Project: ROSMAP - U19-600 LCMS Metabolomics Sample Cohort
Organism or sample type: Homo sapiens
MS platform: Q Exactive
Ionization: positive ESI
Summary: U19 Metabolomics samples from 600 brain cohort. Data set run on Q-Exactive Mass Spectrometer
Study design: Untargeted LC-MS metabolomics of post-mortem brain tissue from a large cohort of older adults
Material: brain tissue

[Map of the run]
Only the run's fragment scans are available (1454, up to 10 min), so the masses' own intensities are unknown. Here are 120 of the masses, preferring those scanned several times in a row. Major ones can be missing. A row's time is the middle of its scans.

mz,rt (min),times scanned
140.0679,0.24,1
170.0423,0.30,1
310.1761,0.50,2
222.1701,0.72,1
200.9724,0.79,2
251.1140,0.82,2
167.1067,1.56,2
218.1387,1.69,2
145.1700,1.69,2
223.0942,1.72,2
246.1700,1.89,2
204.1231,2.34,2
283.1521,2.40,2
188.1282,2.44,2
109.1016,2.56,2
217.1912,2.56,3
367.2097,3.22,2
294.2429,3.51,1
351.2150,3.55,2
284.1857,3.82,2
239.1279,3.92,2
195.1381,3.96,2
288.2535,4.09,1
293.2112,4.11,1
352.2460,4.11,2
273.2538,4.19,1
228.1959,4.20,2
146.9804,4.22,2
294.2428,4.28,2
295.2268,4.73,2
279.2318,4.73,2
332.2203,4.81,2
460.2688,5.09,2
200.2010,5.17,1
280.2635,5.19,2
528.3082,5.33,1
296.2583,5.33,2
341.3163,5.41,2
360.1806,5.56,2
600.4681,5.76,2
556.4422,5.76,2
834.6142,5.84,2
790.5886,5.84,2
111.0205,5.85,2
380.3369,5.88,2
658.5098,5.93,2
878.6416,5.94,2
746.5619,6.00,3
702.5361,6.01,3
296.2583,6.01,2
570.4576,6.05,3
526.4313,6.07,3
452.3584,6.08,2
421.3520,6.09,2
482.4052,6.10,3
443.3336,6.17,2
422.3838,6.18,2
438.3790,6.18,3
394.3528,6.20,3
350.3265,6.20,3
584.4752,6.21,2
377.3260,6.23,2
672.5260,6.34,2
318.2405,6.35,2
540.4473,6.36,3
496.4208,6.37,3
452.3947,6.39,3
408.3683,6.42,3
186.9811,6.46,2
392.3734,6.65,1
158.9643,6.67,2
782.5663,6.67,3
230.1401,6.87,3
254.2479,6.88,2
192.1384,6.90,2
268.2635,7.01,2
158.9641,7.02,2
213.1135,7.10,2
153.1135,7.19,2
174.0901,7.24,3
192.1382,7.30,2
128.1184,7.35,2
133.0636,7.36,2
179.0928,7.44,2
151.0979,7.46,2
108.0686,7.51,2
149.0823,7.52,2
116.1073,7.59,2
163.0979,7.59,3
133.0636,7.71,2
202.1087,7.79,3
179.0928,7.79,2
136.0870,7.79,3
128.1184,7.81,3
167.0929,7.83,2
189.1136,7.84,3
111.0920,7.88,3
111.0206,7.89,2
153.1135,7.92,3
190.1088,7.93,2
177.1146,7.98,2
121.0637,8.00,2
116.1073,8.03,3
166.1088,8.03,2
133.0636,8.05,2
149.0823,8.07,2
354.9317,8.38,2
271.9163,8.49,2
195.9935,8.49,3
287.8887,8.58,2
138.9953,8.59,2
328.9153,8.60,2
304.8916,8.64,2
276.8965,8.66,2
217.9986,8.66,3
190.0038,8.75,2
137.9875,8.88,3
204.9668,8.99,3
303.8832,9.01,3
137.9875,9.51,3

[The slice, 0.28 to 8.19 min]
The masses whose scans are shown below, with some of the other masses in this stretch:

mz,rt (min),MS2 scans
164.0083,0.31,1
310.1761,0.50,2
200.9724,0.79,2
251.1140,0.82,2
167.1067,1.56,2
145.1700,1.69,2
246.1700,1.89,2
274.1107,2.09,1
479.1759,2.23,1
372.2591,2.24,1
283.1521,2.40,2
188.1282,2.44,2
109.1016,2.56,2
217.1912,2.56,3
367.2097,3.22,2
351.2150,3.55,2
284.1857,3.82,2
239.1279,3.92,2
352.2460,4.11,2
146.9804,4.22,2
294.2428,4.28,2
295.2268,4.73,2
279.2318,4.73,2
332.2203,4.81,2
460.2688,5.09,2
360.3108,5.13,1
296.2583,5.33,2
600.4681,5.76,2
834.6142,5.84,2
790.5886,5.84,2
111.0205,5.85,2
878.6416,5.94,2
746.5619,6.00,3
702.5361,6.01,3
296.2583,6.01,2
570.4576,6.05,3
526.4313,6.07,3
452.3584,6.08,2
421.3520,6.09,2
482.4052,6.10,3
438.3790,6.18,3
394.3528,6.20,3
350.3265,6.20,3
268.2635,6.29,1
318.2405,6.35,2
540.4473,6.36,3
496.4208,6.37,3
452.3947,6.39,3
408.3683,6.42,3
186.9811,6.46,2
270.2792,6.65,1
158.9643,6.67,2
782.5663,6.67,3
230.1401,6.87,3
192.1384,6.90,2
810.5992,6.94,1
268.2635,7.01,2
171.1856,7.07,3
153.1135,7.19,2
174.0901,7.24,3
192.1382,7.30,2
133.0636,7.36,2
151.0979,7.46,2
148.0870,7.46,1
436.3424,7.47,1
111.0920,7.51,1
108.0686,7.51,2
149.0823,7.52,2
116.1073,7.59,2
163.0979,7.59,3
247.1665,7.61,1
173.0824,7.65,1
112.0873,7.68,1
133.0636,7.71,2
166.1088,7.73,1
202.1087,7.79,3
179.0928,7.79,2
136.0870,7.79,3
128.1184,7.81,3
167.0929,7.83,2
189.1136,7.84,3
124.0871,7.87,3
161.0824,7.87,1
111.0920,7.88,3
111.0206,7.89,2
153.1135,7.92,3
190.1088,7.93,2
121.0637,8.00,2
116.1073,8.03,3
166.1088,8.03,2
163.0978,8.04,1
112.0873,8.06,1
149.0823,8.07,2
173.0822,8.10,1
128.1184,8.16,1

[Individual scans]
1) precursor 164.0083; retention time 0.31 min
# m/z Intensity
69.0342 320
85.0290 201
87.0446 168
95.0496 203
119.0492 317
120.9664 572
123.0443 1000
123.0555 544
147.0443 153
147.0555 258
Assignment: Best ion formula, uncertain: C2H8NNaO4P+. Much of the strong signal is not assigned to this ion.

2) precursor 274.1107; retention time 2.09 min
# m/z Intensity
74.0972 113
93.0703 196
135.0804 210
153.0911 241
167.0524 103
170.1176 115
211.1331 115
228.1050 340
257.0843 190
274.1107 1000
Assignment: Ion formula C12H20NO4S+; adduct and structure open.
Fragment ions: 74.0972: C4H12N+; 93.0703: C7H9+ (loss of C5H11NO4S); 135.0804: C9H11O+ (loss of C3H9NO3S); 153.0911: C9H13O2+ (loss of C3H7NO2S); 167.0524: C9H11OS+ (loss of C3H9NO3); 170.1176: C9H16NO2+ (loss of C3H4O2S); 211.1331: C12H19O3+ (loss of HNOS); 257.0843: C12H17O4S+ (loss of NH3); 274.1107: C12H20NO4S+ (precursor)

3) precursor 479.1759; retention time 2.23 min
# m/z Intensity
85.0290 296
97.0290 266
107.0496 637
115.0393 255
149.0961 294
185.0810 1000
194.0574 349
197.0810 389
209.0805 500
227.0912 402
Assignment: Likely Kelampayoside A, COc1cc(OC2OC(COC3OCC(O)(CO)C3O)C(O)C(O)C2O)cc(OC)c1OC or a close isomer (C20H30O13, [M+H]+).
Fragment ions: 85.0290: C4H5O2+; 97.0290: C5H5O2+; 107.0496: C7H7O+; 115.0393: C5H7O3+; 149.0961: C10H13O+; 185.0810: C9H13O4+; 194.0574: C10H10O4+•; 197.0810: C10H13O4+; 209.0805: C11H13O4+; 227.0912: C11H15O5+

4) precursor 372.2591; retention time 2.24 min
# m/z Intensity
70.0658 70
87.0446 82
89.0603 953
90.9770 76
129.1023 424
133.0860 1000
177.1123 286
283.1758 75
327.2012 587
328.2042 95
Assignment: Likely formula C16H34O8 ([M+NH4]+, ion C16H38NO8+).
Fragment ions: 87.0446: C4H7O2+; 89.0603: C4H9O2+; 133.0860: C6H13O3+; 177.1123: C8H17O4+; 283.1758: C12H27O7+ (loss of C4H11NO)

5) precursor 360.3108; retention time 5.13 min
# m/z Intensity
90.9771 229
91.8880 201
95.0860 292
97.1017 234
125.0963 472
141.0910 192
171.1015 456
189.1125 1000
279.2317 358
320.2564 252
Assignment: Best ion formula, uncertain: C20H42NO4+.
Structure candidates for C20H38O4 [M+NH4]+, most likely first: 0.19 9-(9-methyldecoxy)-9-oxononanoic acid, CC(C)CCCCCCCCOC(=O)CCCCCCCC(=O)O; 0.17 9-oxo-9-undecoxynonanoic acid, CCCCCCCCCCCOC(=O)CCCCCCCC(=O)O; 0.11 9-oxo-9-undecan-2-yloxynonanoic acid, CCCCCCCCCC(C)OC(=O)CCCCCCCC(=O)O; 0.05 8-dodecanoyloxyoctanoic acid, CCCCCCCCCCCC(=O)OCCCCCCCC(=O)O; 0.04 3-hydroxy octanoic acid-C12:0, CCCCCCCCCCCC(=O)OC(CCCCC)CC(=O)O; 0.44 not listed
Fragment ions: 95.0860: C7H11+; 97.1017: C7H13+; 125.0963: C8H13O+; 141.0910: C8H13O2+; 171.1015: C9H15O3+; 189.1125: C9H17O4+ (loss of C11H25N)

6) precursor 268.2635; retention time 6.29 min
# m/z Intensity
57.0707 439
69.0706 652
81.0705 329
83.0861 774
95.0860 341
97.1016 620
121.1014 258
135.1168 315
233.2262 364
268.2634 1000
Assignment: Ion formula C17H34NO+; adduct and structure open. Likely class: Fatty Acyls.
Fragment ions: 57.0707: C4H9+; 69.0706: C5H9+ (loss of C12H25NO); 81.0705: C6H9+ (loss of C11H25NO); 83.0861: C6H11+ (loss of C11H23NO); 95.0860: C7H11+ (loss of C10H23NO); 97.1016: C7H13+ (loss of C10H21NO); 121.1014: C9H13+; 135.1168: C10H15+; 233.2262: C17H29+ (loss of H2O + NH3); 268.2634: C17H34NO+ (precursor)

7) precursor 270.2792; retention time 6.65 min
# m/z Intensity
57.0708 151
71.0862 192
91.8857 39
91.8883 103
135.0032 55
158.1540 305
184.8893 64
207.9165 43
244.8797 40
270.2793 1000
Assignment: Likely formula C17H35NO ([M+H]+, ion C17H36NO+).
Structure candidates for C17H35NO [M+H]+, most likely first: 0.14 N-octylnonanamide, CCCCCCCCNC(=O)CCCCCCCC; 0.12 N,N-bis(2-ethylhexyl)formamide, CCCCC(CC)CN(C=O)CC(CC)CCCC; 0.04 N,N-dioctylformamide, CCCCCCCCN(C=O)CCCCCCCC; 0.04 7-methyl-N-octyloctanamide, CCCCCCCCNC(=O)CCCCCC(C)C; 0.66 not listed
Fragment ions: 57.0708: C4H9+; 71.0862: C5H11+ (loss of C12H25NO); 158.1540: C9H20NO+ (loss of C8H16); 270.2793: C17H36NO+ (precursor)

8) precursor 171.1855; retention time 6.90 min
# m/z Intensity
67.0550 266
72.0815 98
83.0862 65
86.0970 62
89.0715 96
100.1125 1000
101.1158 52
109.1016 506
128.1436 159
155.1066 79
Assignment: Likely formula C10H22N2 ([M+H]+, ion C10H23N2+).
Fragment ions: 67.0550: C5H7+; 72.0815: C4H10N+ (loss of C6H13N); 83.0862: C6H11+ (loss of C4H12N2); 86.0970: C5H12N+ (loss of C5H11N); 100.1125: C6H14N+ (loss of C4H9N); 128.1436: C8H18N+ (loss of C2H5N)

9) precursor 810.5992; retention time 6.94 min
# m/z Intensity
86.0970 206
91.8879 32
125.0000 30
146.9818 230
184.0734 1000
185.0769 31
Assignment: Likely formula C46H84NO8P ([M+H]+, ion C46H85NO8P+).
Fragment ions: 86.0970: C5H12N+; 184.0734: C5H15NO4P+

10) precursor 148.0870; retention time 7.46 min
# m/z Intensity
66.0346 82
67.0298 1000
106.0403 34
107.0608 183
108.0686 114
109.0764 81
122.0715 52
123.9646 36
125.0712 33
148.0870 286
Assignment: Ion formula C8H10N3+; adduct and structure open.
Structure candidates for C8H9N3 [M+H]+, most likely first: 0.19 5,7-dimethylimidazo[1,2-a]pyrimidine, Cc1cc(C)n2ccnc2n1; 0.81 not listed
Fragment ions: 66.0346: C4H4N+ (loss of C4H6N2); 67.0298: C3H3N2+ (loss of C5H7N); 107.0608: C6H7N2+ (loss of C2H3N); 108.0686: C6H8N2+•; 109.0764: C6H9N2+ (loss of C2HN); 122.0715: C6H8N3+ (loss of C2H2); 148.0870: C8H10N3+ (precursor)

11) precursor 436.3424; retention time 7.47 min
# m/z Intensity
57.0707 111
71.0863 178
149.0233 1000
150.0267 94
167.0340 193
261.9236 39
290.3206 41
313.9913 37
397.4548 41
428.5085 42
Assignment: Likely formula C26H42O4 ([M+NH4]+, ion C26H46NO4+).
Structure candidates for C26H42O4 [M+NH4]+, most likely first: 0.11 Dinonyl phthalate, CCCCCCCCCOC(=O)c1ccccc1C(=O)OCCCCCCCCC; 0.05 Octyl decyl phthalate, CCCCCCCCCCOC(=O)c1ccccc1C(=O)OCCCCCCCC; 0.04 1-O-heptyl 2-O-undecyl benzene-1,2-dicarboxylate, CCCCCCCCCCCOC(=O)c1ccccc1C(=O)OCCCCCCC; 0.03 bis(2-ethylheptyl) benzene-1,2-dicarboxylate, CCCCCC(CC)COC(=O)c1ccccc1C(=O)OCC(CC)CCCCC; 0.77 not listed
Fragment ions: 57.0707: C4H9+; 71.0863: C5H11+; 149.0233: C8H5O3+; 167.0340: C8H7O4+

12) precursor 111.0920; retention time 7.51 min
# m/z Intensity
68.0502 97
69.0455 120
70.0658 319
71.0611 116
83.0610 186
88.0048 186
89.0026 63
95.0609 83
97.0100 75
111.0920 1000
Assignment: Ion formula C6H11N2+; adduct and structure open.
Fragment ions: 68.0502: C4H6N+ (loss of C2H5N); 69.0455: C3H5N2+ (loss of C3H6); 70.0658: C4H8N+ (loss of C2H3N); 71.0611: C3H7N2+ (loss of C3H4); 83.0610: C4H7N2+ (loss of C2H4); 95.0609: C5H7N2+ (loss of CH4); 111.0920: C6H11N2+ (precursor)

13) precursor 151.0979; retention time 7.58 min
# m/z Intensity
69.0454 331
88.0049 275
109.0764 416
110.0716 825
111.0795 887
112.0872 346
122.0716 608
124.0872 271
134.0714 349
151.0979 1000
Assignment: Ion formula C7H11N4+; adduct and structure open.
Fragment ions: 69.0454: C3H5N2+ (loss of C4H6N2); 109.0764: C6H9N2+ (loss of CH2N2); 110.0716: C5H8N3+ (loss of C2H3N); 112.0872: C5H10N3+ (loss of C2HN); 122.0716: C6H8N3+ (loss of CH3N); 124.0872: C6H10N3+ (loss of HCN); 134.0714: C7H8N3+ (loss of NH3); 151.0979: C7H11N4+ (precursor)

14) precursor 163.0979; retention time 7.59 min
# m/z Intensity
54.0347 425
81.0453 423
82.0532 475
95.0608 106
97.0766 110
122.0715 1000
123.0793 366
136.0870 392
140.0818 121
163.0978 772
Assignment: Ion formula C8H11N4+; adduct and structure open.
Fragment ions: 54.0347: C3H4N+ (loss of C5H7N3); 81.0453: C4H5N2+ (loss of C4H6N2); 95.0608: C5H7N2+ (loss of C3H4N2); 97.0766: C5H9N2+ (loss of C3H2N2); 122.0715: C6H8N3+ (loss of C2H3N); 123.0793: C6H9N3+•; 136.0870: C7H10N3+ (loss of HCN); 163.0978: C8H11N4+ (precursor)

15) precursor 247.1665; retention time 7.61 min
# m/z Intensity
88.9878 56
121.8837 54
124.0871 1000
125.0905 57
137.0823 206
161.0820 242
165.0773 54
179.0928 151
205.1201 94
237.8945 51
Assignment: Ion formula C12H19N6+; adduct and structure open.
Fragment ions: 124.0871: C6H10N3+ (loss of C6H9N3); 137.0823: C6H9N4+ (loss of C6H10N2); 161.0820: C8H9N4+ (loss of C4H10N2); 205.1201: C9H13N6+ (loss of C3H6)

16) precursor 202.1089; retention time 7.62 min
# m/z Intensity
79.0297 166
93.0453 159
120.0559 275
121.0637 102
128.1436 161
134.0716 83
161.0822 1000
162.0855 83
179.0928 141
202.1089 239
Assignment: Ion formula C10H12N5+; adduct and structure open.
Fragment ions: 79.0297: C4H3N2+ (loss of C6H9N3); 93.0453: C5H5N2+ (loss of C5H7N3); 120.0559: C6H6N3+ (loss of C4H6N2); 121.0637: C6H7N3+•; 134.0716: C7H8N3+ (loss of C3H4N2); 161.0822: C8H9N4+ (loss of C2H3N); 202.1089: C10H12N5+ (precursor)

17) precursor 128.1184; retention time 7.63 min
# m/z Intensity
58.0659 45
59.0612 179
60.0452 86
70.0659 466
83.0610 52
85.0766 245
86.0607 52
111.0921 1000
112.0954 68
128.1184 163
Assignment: Ion formula C6H14N3+; adduct and structure open.
Structure candidates for C6H13N3 [M+H]+, most likely first: 0.10 2-(2-methyl-4,5-dihydroimidazol-1-yl)ethanamine, CC1=NCCN1CCN; 0.90 not listed
Fragment ions: 58.0659: C3H8N+ (loss of C3H6N2); 59.0612: C2H7N2+ (loss of C4H7N); 70.0659: C4H8N+ (loss of C2H6N2); 83.0610: C4H7N2+ (loss of C2H7N); 85.0766: C4H9N2+ (loss of C2H5N); 111.0921: C6H11N2+ (loss of NH3); 128.1184: C6H14N3+ (precursor)

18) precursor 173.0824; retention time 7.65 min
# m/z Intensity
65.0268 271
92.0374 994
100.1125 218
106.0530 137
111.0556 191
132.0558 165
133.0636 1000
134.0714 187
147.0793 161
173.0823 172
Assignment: Best ion formula, uncertain: C9H9N4+. May be an in-source fragment.
Fragment ions: 65.0268: C4H3N+•; 92.0374: C5H4N2+•; 106.0530: C6H6N2+•; 132.0558: C7H6N3+ (loss of C2H3N); 133.0636: C7H7N3+•; 134.0714: C7H8N3+ (loss of C2HN); 147.0793: C8H9N3+•; 173.0823: C9H9N4+ (precursor)

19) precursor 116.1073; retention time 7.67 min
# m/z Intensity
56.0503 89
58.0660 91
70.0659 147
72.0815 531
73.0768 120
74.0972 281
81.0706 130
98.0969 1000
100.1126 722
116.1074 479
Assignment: Ion formula C6H14NO+; adduct and structure open.
Fragment ions: 56.0503: C3H6N+ (loss of C3H8O); 58.0660: C3H8N+ (loss of C3H6O); 70.0659: C4H8N+ (loss of C2H6O); 72.0815: C4H10N+ (loss of C2H4O); 74.0972: C4H12N+ (loss of C2H2O); 81.0706: C6H9+ (loss of H2O + NH3); 98.0969: C6H12N+ (loss of H2O); 116.1074: C6H14NO+ (precursor)

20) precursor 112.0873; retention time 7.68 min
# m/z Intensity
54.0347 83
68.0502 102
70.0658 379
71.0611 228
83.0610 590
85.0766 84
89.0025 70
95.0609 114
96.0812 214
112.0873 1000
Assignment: Ion formula C5H10N3+; adduct and structure open.
Fragment ions: 54.0347: C3H4N+ (loss of C2H6N2); 68.0502: C4H6N+ (loss of CH4N2); 70.0658: C4H8N+ (loss of CH2N2); 71.0611: C3H7N2+ (loss of C2H3N); 83.0610: C4H7N2+ (loss of CH3N); 85.0766: C4H9N2+ (loss of HCN); 95.0609: C5H7N2+ (loss of NH3); 112.0873: C5H10N3+ (precursor)

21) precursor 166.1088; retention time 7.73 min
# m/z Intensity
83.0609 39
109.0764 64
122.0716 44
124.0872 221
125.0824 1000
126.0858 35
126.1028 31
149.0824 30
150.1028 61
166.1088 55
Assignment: Ion formula C7H12N5+; adduct and structure open.
Fragment ions: 109.0764: C6H9N2+ (loss of CH3N3); 122.0716: C6H8N3+ (loss of CH4N2); 124.0872: C6H10N3+ (loss of CH2N2); 125.0824: C5H9N4+ (loss of C2H3N); 166.1088: C7H12N5+ (precursor)

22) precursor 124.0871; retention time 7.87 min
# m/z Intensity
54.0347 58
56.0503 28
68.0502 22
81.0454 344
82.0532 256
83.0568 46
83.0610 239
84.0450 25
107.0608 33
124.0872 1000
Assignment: Ion formula C6H10N3+; adduct and structure open.
Fragment ions: 54.0347: C3H4N+ (loss of C3H6N2); 56.0503: C3H6N+ (loss of C3H4N2); 68.0502: C4H6N+ (loss of C2H4N2); 81.0454: C4H5N2+ (loss of C2H5N); 83.0610: C4H7N2+ (loss of C2H3N); 107.0608: C6H7N2+ (loss of NH3); 124.0872: C6H10N3+ (precursor)

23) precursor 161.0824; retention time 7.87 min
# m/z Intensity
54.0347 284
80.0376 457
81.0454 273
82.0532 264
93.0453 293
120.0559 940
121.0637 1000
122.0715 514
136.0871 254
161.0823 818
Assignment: Ion formula C8H9N4+; adduct and structure open.
Fragment ions: 54.0347: C3H4N+ (loss of C5H5N3); 80.0376: C4H4N2+•; 81.0454: C4H5N2+ (loss of C4H4N2); 93.0453: C5H5N2+ (loss of C3H4N2); 120.0559: C6H6N3+ (loss of C2H3N); 121.0637: C6H7N3+•; 122.0715: C6H8N3+ (loss of C2HN); 161.0823: C8H9N4+ (precursor)

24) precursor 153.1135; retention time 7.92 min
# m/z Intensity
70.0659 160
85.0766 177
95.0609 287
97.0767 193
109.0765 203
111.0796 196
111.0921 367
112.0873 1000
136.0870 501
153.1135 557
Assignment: Ion formula C7H13N4+; adduct and structure open.
Fragment ions: 70.0659: C4H8N+ (loss of C3H5N3); 85.0766: C4H9N2+ (loss of C3H4N2); 95.0609: C5H7N2+ (loss of C2H6N2); 97.0767: C5H9N2+ (loss of C2H4N2); 109.0765: C6H9N2+ (loss of CH4N2); 111.0921: C6H11N2+ (loss of CH2N2); 112.0873: C5H10N3+ (loss of C2H3N); 136.0870: C7H10N3+ (loss of NH3); 153.1135: C7H13N4+ (precursor)

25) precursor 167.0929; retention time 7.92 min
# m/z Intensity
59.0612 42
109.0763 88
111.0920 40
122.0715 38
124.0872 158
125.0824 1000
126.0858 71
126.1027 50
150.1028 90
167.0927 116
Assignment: Ion formula C7H11N4O+; adduct and structure open.
Fragment ions: 59.0612: C2H7N2+ (loss of C5H4N2O); 109.0763: C6H9N2+ (loss of CH2N2O); 124.0872: C6H10N3+ (loss of HNCO); 125.0824: C5H9N4+ (loss of C2H2O); 167.0927: C7H11N4O+ (precursor)

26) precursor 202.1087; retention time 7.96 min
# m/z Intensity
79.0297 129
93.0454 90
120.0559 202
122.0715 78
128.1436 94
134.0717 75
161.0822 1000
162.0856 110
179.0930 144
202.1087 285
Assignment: Ion formula C10H12N5+; adduct and structure open.
Fragment ions: 79.0297: C4H3N2+ (loss of C6H9N3); 93.0454: C5H5N2+ (loss of C5H7N3); 120.0559: C6H6N3+ (loss of C4H6N2); 122.0715: C6H8N3+ (loss of C4H4N2); 134.0717: C7H8N3+ (loss of C3H4N2); 161.0822: C8H9N4+ (loss of C2H3N); 202.1087: C10H12N5+ (precursor)

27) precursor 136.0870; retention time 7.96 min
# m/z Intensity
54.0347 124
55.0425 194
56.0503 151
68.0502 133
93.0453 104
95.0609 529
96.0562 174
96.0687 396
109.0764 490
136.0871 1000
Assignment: Ion formula C7H10N3+; adduct and structure open.
Fragment ions: 54.0347: C3H4N+ (loss of C4H6N2); 56.0503: C3H6N+ (loss of C4H4N2); 68.0502: C4H6N+ (loss of C3H4N2); 93.0453: C5H5N2+ (loss of C2H5N); 95.0609: C5H7N2+ (loss of C2H3N); 96.0562: C4H6N3+ (loss of C3H4); 109.0764: C6H9N2+ (loss of HCN); 136.0871: C7H10N3+ (precursor)

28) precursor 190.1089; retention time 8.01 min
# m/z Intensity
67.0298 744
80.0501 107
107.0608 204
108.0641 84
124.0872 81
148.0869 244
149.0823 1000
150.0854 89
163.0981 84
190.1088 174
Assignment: Ion formula C9H12N5+; adduct and structure open.
Fragment ions: 67.0298: C3H3N2+ (loss of C6H9N3); 80.0501: C5H6N+ (loss of C4H6N4); 107.0608: C6H7N2+ (loss of C3H5N3); 124.0872: C6H10N3+ (loss of C3H2N2); 148.0869: C8H10N3+ (loss of CH2N2); 149.0823: C7H9N4+ (loss of C2H3N); 163.0981: C8H11N4+ (loss of HCN); 190.1088: C9H12N5+ (precursor)

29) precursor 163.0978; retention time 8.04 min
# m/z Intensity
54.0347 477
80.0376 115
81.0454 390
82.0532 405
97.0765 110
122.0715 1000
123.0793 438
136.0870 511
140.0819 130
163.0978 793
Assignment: Ion formula C8H11N4+; adduct and structure open.
Fragment ions: 54.0347: C3H4N+ (loss of C5H7N3); 80.0376: C4H4N2+•; 81.0454: C4H5N2+ (loss of C4H6N2); 97.0765: C5H9N2+ (loss of C3H2N2); 122.0715: C6H8N3+ (loss of C2H3N); 123.0793: C6H9N3+•; 136.0870: C7H10N3+ (loss of HCN); 163.0978: C8H11N4+ (precursor)

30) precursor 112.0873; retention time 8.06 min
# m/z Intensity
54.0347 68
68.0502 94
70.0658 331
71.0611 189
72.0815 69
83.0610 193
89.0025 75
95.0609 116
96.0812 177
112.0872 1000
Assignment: Ion formula C5H10N3+; adduct and structure open.
Fragment ions: 54.0347: C3H4N+ (loss of C2H6N2); 68.0502: C4H6N+ (loss of CH4N2); 70.0658: C4H8N+ (loss of CH2N2); 71.0611: C3H7N2+ (loss of C2H3N); 72.0815: C4H10N+ (loss of CN2); 83.0610: C4H7N2+ (loss of CH3N); 95.0609: C5H7N2+ (loss of NH3); 112.0872: C5H10N3+ (precursor)

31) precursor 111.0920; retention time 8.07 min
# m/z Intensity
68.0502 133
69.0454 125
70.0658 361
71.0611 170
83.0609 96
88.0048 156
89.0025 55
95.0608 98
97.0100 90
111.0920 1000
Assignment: Ion formula C6H11N2+; adduct and structure open.
Fragment ions: 68.0502: C4H6N+ (loss of C2H5N); 69.0454: C3H5N2+ (loss of C3H6); 70.0658: C4H8N+ (loss of C2H3N); 71.0611: C3H7N2+ (loss of C3H4); 83.0609: C4H7N2+ (loss of C2H4); 95.0608: C5H7N2+ (loss of CH4); 111.0920: C6H11N2+ (precursor)

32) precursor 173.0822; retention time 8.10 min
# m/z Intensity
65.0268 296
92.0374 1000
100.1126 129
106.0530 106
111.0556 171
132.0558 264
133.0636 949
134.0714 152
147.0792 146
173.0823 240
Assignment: Ion formula C9H9N4+; adduct and structure open. May be an in-source fragment.
Fragment ions: 65.0268: C4H3N+•; 92.0374: C5H4N2+•; 106.0530: C6H6N2+•; 132.0558: C7H6N3+ (loss of C2H3N); 133.0636: C7H7N3+•; 134.0714: C7H8N3+ (loss of C2HN); 147.0792: C8H9N3+•; 173.0823: C9H9N4+ (precursor)

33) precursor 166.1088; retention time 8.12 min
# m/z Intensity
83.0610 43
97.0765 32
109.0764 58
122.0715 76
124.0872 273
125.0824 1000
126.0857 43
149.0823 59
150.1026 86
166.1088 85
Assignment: Ion formula C7H12N5+; adduct and structure open.
Fragment ions: 83.0610: C4H7N2+ (loss of C3H5N3); 109.0764: C6H9N2+ (loss of CH3N3); 122.0715: C6H8N3+ (loss of CH4N2); 124.0872: C6H10N3+ (loss of CH2N2); 125.0824: C5H9N4+ (loss of C2H3N); 149.0823: C7H9N4+ (loss of NH3); 166.1088: C7H12N5+ (precursor)

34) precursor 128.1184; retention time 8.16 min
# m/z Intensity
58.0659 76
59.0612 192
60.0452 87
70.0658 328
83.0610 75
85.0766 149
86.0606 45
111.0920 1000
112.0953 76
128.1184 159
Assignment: Ion formula C6H14N3+; adduct and structure open.
Structure candidates for C6H13N3 [M+H]+, most likely first: 0.10 2-(2-methyl-4,5-dihydroimidazol-1-yl)ethanamine, CC1=NCCN1CCN; 0.90 not listed
Fragment ions: 58.0659: C3H8N+ (loss of C3H6N2); 59.0612: C2H7N2+ (loss of C4H7N); 70.0658: C4H8N+ (loss of C2H6N2); 83.0610: C4H7N2+ (loss of C2H7N); 85.0766: C4H9N2+ (loss of C2H5N); 111.0920: C6H11N2+ (loss of NH3); 128.1184: C6H14N3+ (precursor)

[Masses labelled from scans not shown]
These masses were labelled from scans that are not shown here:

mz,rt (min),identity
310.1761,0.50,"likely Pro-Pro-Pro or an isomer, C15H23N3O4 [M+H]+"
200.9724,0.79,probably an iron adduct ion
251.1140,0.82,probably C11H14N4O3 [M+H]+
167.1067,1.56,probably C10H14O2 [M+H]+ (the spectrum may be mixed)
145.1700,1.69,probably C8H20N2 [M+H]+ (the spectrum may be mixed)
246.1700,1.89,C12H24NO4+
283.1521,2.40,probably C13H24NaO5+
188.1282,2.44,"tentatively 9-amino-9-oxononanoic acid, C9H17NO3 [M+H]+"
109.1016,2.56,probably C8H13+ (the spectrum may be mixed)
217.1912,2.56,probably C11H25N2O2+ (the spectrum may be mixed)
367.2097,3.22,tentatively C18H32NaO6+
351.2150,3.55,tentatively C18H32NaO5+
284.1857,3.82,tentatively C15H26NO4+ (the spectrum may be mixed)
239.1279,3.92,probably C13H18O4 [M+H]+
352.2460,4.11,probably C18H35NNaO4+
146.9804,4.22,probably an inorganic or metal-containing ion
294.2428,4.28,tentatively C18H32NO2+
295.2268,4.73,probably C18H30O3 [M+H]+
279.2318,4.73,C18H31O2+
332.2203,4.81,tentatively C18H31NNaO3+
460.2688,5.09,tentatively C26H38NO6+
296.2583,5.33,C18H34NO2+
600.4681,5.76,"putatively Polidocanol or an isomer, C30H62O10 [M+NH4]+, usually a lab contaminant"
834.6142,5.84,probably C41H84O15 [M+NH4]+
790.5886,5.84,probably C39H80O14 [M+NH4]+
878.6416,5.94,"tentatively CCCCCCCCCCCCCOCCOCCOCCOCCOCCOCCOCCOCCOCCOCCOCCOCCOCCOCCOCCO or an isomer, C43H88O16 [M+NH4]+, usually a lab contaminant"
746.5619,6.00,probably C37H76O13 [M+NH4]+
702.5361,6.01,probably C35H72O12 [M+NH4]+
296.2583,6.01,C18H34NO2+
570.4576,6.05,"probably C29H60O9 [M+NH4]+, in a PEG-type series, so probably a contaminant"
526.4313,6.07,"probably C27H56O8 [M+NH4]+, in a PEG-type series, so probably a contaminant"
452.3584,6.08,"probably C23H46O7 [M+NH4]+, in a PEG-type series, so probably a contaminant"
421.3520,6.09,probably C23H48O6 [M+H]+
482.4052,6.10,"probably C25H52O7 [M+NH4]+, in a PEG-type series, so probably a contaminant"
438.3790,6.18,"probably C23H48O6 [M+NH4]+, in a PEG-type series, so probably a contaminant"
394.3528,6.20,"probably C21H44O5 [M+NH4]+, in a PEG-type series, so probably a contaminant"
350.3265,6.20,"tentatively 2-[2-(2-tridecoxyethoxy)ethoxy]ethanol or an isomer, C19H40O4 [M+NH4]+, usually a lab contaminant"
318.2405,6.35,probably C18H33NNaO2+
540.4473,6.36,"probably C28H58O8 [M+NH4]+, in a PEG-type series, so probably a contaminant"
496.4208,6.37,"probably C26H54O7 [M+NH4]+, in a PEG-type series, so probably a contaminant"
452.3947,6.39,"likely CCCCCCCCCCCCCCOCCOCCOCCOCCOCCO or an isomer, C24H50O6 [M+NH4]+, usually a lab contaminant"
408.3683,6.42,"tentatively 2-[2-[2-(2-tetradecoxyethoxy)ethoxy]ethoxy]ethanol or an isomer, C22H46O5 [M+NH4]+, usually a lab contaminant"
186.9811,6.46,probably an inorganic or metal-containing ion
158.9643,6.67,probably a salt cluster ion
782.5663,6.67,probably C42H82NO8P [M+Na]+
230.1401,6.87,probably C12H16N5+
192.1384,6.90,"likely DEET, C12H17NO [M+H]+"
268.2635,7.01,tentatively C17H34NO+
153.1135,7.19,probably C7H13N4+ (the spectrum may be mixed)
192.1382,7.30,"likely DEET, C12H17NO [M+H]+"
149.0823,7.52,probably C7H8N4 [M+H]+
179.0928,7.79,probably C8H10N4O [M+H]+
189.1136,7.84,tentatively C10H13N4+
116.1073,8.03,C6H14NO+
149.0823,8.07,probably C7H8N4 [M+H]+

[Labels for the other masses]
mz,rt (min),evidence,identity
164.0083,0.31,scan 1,tentatively C2H8NNaO4P+ (the spectrum may be mixed)
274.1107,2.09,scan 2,C12H20NO4S+
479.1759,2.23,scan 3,"likely Kelampayoside A or an isomer, C20H30O13 [M+H]+"
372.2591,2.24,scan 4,probably C16H34O8 [M+NH4]+
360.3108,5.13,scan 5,tentatively C20H42NO4+
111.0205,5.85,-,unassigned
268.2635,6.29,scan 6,C17H34NO+
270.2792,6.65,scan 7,probably C17H35NO [M+H]+
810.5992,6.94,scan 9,probably C46H84NO8P [M+H]+
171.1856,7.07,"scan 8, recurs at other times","probably C10H22N2 [M+H]+ (perhaps background, or a peak's tail)"
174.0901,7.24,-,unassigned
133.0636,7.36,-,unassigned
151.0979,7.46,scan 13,C7H11N4+
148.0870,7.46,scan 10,C8H10N3+
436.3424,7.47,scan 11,probably C26H42O4 [M+NH4]+
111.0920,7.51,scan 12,C6H11N2+
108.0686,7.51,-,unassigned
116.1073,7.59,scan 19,C6H14NO+
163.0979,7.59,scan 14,C8H11N4+
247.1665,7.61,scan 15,C12H19N6+
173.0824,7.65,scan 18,tentatively C9H9N4+
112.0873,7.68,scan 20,C5H10N3+
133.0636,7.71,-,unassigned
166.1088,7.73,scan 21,C7H12N5+
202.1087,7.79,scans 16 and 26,C10H12N5+
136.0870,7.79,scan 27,C7H10N3+
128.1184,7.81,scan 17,C6H14N3+
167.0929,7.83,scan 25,C7H11N4O+
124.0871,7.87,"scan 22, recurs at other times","C6H10N3+ (perhaps background, or a peak's tail)"
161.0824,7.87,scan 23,C8H9N4+
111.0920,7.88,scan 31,C6H11N2+
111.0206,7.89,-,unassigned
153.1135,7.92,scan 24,C7H13N4+
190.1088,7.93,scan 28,C9H12N5+
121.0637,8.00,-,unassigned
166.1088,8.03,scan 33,C7H12N5+
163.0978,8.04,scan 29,C8H11N4+
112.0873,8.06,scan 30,C5H10N3+
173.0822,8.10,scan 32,probably C9H9N4+
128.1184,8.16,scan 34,C6H14N3+